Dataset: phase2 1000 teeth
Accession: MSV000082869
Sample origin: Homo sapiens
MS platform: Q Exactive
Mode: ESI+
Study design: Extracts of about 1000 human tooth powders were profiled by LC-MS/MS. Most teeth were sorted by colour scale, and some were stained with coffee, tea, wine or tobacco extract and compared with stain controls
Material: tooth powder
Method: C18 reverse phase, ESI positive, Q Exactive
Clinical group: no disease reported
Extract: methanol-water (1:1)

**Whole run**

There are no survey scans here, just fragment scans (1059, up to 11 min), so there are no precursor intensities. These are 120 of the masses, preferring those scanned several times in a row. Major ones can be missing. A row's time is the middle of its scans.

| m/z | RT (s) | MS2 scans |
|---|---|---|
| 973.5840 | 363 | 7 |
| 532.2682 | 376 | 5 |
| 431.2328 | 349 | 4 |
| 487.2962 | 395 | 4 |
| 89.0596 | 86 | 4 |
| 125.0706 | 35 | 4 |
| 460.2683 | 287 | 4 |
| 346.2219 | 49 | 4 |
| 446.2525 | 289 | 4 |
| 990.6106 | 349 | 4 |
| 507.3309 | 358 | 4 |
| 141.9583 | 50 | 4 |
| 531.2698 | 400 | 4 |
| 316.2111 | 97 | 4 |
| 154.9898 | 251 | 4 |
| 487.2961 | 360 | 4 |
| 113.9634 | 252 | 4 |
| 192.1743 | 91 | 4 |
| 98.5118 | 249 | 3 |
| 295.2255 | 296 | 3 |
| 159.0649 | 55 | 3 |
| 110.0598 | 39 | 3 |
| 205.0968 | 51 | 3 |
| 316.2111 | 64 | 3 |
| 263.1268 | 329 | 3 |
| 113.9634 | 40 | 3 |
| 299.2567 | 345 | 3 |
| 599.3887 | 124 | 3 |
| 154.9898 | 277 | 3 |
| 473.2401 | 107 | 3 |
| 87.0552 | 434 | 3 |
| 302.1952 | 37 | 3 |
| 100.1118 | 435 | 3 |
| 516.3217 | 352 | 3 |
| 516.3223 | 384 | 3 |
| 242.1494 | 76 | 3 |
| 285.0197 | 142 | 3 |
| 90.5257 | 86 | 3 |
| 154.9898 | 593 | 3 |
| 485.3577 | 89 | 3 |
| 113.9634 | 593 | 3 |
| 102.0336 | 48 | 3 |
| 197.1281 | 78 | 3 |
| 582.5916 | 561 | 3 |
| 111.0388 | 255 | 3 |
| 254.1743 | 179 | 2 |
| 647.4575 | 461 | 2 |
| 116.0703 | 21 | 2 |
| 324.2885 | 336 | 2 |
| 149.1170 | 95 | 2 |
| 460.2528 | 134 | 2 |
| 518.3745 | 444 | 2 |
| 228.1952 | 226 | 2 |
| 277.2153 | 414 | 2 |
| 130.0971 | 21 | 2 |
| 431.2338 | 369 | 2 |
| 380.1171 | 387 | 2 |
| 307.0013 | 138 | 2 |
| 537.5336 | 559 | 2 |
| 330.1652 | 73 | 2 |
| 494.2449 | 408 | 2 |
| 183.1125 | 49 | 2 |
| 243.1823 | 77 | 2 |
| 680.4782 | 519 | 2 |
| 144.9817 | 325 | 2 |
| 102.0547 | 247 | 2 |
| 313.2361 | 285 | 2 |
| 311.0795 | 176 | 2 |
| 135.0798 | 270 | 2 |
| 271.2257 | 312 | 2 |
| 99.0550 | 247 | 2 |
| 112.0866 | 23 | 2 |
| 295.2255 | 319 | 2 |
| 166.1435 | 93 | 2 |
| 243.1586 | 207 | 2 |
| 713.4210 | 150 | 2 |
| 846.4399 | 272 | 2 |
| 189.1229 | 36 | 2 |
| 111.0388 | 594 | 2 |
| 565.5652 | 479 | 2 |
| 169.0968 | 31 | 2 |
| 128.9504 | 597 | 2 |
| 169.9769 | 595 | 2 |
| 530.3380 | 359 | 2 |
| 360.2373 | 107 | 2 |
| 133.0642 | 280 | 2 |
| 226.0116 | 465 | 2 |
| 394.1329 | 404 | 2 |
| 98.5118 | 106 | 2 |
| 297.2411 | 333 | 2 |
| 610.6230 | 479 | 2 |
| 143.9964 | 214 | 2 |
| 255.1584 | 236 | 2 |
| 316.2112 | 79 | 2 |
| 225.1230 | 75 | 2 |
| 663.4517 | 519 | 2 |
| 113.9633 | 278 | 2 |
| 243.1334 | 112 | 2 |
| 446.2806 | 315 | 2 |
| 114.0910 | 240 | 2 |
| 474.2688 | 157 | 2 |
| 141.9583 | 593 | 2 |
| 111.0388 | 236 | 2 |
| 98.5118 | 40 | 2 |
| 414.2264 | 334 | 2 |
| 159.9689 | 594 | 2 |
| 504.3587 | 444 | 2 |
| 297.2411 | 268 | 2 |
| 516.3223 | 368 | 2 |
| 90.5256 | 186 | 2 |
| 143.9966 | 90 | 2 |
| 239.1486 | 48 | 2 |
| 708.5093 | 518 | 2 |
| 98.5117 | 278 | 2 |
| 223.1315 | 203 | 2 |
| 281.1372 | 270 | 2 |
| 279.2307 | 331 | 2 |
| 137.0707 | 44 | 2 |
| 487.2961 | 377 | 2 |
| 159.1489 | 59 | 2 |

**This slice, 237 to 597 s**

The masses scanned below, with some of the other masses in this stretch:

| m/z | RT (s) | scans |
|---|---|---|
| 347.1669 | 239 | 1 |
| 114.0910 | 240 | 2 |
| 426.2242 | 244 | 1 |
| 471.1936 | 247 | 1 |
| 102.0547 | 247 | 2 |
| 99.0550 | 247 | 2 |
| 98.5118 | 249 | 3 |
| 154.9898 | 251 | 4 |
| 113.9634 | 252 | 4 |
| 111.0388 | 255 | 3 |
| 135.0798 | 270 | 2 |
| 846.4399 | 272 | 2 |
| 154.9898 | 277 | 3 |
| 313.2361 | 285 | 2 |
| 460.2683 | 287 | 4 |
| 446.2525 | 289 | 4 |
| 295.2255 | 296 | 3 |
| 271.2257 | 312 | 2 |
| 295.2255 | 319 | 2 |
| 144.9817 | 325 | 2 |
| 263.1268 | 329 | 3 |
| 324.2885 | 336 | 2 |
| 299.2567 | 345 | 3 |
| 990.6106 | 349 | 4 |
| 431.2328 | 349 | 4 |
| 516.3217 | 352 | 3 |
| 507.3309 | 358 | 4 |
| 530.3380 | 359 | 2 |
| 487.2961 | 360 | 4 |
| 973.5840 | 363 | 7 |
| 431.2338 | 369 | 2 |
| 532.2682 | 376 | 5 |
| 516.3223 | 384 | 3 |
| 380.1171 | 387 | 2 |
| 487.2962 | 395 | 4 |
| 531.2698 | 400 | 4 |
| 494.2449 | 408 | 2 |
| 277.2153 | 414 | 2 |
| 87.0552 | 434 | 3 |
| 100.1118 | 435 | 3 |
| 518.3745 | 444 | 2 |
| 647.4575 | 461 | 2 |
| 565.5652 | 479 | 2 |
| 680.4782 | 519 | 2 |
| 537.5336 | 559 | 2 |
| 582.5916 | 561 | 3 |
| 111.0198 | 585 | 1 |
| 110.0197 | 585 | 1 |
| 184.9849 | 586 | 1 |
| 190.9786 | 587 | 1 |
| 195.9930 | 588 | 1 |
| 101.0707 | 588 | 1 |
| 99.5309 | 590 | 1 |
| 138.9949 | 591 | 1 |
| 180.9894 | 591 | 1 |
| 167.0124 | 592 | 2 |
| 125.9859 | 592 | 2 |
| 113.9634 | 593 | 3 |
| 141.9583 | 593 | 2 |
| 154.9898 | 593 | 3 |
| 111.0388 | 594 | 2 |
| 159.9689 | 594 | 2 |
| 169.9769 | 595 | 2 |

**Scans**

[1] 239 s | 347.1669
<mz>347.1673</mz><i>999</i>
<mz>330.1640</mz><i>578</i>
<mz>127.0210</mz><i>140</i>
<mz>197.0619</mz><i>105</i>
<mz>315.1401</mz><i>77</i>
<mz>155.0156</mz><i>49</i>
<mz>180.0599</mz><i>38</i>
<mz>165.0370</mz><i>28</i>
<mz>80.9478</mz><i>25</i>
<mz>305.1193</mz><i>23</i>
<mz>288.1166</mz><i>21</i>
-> Mass differences fit CH4O to 315.1401. Ranked ion formulas (unconfirmed): C20H27O3S+, score 0.37.

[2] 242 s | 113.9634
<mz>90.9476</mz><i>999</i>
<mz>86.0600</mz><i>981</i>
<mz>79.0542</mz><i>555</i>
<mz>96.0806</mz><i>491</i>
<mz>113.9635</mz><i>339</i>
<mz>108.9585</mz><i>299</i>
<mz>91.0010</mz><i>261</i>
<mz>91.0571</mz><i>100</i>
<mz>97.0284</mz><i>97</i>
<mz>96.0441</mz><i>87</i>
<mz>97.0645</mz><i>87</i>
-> Unassigned.

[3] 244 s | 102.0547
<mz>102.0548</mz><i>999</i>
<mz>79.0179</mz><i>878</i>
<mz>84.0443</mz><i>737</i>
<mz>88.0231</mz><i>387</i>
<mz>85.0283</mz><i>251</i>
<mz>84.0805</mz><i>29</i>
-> Likely formula C4H7NO2 ([M+H]+, ion C4H8NO2+).

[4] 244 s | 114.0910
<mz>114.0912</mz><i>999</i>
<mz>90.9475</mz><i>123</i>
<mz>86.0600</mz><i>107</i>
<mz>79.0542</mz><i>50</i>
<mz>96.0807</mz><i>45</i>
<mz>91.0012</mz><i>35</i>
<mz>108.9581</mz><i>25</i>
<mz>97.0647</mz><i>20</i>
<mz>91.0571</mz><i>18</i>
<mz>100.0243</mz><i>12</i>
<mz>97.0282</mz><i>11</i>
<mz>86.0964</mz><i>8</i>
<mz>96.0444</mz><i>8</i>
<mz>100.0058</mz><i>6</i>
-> Composition C6H12NO+; not identified further. Estimated probability 0.99.
Assigned peaks: 79.0542 C6H7+ (loss of H2O + NH3); 86.0600 C4H8NO+ (loss of C2H4); 86.0964 C5H12N+ (loss of CO); 96.0807 C6H10N+ (loss of H2O); 97.0647 C6H9O+ (loss of NH3); 114.0912 precursor

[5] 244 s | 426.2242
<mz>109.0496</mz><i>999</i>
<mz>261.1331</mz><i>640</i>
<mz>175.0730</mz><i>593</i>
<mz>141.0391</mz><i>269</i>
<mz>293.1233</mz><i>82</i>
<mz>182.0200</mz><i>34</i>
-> Ranked ion formulas (unconfirmed): C23H33NNaO5+, score 0.13.

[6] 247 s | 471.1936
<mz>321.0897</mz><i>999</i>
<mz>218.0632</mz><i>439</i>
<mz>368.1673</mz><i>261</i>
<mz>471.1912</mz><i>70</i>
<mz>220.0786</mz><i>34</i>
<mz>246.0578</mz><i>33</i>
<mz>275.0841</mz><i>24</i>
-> Likely formula C25H30N2O5S ([M+H]+, ion C25H31N2O5S+). Estimated probability 0.84. Likely class: Carboxylic acids and derivatives.
Assigned peaks: 218.0632 C12H12NOS+; 321.0897 C15H17N2O4S+; 368.1673 C22H26NO2S+; 471.1912 precursor

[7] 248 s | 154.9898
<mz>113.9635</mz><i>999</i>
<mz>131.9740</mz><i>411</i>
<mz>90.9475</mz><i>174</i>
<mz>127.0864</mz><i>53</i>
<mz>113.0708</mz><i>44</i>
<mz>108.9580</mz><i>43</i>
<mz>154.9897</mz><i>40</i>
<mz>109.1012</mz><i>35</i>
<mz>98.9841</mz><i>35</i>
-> Reads as inorganic or metal-containing ion. Estimated probability 0.80.

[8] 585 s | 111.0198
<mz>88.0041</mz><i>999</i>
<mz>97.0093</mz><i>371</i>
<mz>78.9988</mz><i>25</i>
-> Tentative composition C2H8O3P+. A better scan would help confirm this. Some main peaks are unassigned, so the spectrum may be mixed.

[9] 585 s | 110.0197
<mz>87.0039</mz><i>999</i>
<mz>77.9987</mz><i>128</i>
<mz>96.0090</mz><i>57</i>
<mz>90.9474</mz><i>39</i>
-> Reads as inorganic or metal-containing ion. A better scan would help confirm this. Estimated probability 0.90.

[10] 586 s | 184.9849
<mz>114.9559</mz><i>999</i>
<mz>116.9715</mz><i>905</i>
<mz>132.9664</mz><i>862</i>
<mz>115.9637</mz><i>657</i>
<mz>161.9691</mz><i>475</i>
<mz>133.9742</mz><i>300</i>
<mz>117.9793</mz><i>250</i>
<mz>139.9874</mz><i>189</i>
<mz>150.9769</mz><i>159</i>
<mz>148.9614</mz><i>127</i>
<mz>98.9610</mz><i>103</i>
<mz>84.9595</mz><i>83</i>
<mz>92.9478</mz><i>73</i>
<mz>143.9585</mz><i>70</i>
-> Reads as inorganic or metal-containing ion. Estimated probability 0.80.

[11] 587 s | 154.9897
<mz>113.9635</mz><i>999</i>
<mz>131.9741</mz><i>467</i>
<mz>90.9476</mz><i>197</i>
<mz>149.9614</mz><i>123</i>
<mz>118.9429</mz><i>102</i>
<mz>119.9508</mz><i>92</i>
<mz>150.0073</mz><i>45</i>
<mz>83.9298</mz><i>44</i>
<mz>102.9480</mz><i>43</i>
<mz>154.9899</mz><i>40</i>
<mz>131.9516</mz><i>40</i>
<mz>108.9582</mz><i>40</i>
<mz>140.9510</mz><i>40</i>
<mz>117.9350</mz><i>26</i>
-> Reads as inorganic or metal-containing ion. Estimated probability 0.80.

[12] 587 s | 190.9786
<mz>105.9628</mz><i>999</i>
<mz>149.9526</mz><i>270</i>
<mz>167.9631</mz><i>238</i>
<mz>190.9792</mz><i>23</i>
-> Reads as inorganic or metal-containing ion. Estimated probability 0.80.

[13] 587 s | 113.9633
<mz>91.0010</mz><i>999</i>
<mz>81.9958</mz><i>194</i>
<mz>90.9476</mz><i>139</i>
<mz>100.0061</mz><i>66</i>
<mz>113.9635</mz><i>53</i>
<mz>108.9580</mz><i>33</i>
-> Reads as inorganic or metal-containing ion. A better scan would help confirm this. Estimated probability 0.78.

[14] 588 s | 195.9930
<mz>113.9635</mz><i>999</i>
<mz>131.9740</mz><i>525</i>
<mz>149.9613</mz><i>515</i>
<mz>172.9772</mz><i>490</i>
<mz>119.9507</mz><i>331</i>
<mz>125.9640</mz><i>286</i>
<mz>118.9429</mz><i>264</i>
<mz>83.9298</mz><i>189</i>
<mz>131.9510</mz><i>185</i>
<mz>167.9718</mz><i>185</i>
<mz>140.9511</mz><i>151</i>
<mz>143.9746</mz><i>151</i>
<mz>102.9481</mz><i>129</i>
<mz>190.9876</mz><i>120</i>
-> Reads as inorganic or metal-containing ion. Estimated probability 0.80.

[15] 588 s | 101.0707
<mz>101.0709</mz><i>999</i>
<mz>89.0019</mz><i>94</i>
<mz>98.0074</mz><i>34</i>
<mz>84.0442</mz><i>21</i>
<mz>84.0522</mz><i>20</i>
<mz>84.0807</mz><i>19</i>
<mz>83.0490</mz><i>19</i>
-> Tentative composition C4H9N2O+.

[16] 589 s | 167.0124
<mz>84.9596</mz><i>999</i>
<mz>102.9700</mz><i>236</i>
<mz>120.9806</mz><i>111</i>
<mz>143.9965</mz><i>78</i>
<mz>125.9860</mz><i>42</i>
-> Reads as inorganic or metal-containing ion. Estimated probability 0.80.

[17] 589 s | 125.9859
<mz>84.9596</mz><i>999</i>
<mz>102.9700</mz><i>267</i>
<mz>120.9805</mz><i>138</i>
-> Reads as calcium adduct ion (CaC3H4NO2+). Estimated probability 0.65.

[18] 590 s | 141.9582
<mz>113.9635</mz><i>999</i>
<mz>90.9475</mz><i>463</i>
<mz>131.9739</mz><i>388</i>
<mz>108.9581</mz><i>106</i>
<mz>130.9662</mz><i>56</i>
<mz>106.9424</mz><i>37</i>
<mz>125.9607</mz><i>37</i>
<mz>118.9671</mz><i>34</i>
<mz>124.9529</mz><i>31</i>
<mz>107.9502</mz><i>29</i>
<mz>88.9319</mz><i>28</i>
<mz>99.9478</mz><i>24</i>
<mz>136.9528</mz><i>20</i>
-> Reads as inorganic or metal-containing ion. Estimated probability 0.80.

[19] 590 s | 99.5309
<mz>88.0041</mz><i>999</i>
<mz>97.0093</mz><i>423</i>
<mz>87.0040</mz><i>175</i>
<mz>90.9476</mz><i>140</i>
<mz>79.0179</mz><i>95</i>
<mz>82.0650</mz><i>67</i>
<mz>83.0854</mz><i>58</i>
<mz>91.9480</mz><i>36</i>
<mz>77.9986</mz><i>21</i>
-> Unassigned.

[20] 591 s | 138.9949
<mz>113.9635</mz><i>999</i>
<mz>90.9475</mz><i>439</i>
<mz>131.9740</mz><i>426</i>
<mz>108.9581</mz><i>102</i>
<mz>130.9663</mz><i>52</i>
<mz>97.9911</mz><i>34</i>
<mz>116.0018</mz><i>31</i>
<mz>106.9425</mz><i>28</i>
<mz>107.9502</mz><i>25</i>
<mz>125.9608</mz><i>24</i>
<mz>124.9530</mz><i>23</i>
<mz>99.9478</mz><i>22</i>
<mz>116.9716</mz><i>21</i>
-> Reads as inorganic or metal-containing ion. Estimated probability 0.80.

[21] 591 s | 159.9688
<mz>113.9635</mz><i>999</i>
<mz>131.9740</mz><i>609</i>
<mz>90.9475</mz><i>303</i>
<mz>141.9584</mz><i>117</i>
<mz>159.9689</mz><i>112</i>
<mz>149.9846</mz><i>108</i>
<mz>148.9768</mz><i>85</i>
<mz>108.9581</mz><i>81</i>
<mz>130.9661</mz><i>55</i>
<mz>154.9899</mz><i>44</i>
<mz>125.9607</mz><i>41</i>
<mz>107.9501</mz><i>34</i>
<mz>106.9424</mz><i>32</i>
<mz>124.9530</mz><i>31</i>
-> Reads as inorganic or metal-containing ion. Estimated probability 0.80.

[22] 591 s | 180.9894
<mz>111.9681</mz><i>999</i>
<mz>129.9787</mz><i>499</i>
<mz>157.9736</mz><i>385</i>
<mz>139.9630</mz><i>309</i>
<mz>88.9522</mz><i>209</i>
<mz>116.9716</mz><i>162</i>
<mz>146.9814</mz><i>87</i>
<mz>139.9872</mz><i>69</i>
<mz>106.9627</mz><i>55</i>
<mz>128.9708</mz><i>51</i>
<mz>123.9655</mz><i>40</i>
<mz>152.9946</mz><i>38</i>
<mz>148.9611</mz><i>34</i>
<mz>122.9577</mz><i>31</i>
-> Reads as inorganic or metal-containing ion. Estimated probability 0.80.

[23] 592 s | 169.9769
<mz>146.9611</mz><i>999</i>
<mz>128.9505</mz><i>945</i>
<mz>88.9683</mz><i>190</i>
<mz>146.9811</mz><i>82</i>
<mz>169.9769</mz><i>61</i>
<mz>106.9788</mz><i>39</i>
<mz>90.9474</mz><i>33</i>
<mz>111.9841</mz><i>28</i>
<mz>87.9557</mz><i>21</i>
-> Reads as inorganic or metal-containing ion. Estimated probability 0.80.

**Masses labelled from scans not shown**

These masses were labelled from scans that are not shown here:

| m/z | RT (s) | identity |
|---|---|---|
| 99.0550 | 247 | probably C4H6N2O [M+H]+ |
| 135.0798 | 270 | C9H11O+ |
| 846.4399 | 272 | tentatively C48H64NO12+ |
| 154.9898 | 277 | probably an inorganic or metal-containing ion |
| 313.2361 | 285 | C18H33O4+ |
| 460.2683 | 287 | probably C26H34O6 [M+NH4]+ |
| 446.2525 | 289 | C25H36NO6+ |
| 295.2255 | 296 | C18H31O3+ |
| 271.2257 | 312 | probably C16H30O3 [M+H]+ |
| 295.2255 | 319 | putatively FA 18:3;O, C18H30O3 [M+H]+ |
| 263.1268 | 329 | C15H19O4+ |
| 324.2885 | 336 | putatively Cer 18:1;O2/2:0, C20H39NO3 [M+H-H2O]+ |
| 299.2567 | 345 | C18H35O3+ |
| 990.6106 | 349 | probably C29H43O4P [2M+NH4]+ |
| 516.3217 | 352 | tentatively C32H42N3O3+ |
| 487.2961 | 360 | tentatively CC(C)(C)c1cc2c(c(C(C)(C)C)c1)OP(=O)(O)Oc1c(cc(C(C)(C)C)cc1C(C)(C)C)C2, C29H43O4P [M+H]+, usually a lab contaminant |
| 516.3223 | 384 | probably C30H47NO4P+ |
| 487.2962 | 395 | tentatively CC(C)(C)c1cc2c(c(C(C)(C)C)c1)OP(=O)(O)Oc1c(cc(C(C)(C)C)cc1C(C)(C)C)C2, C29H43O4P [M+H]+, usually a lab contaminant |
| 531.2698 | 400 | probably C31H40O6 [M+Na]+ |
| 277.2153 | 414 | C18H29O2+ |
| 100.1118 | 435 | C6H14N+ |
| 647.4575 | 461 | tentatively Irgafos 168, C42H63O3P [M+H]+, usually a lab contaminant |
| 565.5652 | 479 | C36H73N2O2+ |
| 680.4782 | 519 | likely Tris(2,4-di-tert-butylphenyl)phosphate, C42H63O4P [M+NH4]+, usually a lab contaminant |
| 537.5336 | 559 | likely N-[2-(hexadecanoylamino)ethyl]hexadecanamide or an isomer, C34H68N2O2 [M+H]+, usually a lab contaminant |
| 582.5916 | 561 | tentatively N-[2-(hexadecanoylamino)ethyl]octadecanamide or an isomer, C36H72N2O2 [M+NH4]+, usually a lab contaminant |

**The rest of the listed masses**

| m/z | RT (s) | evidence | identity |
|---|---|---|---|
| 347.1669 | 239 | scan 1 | unknown |
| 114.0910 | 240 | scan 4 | C6H12NO+ |
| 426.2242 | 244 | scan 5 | unknown |
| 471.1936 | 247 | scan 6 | probably C25H30N2O5S [M+H]+ |
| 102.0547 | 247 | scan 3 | probably C4H7NO2 [M+H]+ |
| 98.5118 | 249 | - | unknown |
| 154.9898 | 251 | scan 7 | probably an inorganic or metal-containing ion |
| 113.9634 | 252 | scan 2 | unknown |
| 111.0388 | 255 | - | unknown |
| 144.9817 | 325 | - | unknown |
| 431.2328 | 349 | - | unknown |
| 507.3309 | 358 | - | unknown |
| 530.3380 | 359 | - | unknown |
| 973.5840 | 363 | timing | probably [2M+H]+ of the molecule that gives 487.2961 (C29H43O4P), usually a lab contaminant |
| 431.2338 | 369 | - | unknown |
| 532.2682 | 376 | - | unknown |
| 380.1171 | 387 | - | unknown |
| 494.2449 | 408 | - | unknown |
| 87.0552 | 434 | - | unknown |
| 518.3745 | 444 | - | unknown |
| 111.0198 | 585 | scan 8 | tentatively C2H8O3P+ (the spectrum may be mixed) |
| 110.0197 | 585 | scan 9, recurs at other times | probably an inorganic or metal-containing ion (perhaps background, or a peak's tail) |
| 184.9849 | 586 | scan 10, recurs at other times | probably an inorganic or metal-containing ion (perhaps background, or a peak's tail) |
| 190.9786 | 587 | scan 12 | probably an inorganic or metal-containing ion |
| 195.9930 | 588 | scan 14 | probably an inorganic or metal-containing ion |
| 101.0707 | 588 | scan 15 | tentatively C4H9N2O+ |
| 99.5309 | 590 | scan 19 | unknown |
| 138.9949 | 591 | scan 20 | probably an inorganic or metal-containing ion |
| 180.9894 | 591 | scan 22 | probably an inorganic or metal-containing ion |
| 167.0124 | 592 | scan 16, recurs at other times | probably an inorganic or metal-containing ion (perhaps background, or a peak's tail) |
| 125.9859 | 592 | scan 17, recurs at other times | probably a calcium adduct ion (perhaps background, or a peak's tail) |
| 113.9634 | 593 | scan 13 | probably an inorganic or metal-containing ion |
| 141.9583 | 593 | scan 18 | probably an inorganic or metal-containing ion |
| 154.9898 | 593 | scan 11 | probably an inorganic or metal-containing ion |
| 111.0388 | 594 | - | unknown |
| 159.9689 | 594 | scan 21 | probably an inorganic or metal-containing ion |
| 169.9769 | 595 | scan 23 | probably an inorganic or metal-containing ion |

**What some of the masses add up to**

- At 360 s, 2 masses probably come from one molecule, tentatively CC(C)(C)c1cc2c(c(C(C)(C)C)c1)OP(=O)(O)Oc1c(cc(C(C)(C)C)cc1C(C)(C)C)C2 (C29H43O4P), usually a lab contaminant: 487.2961 [M+H]+ and 973.5840 [2M+H]+.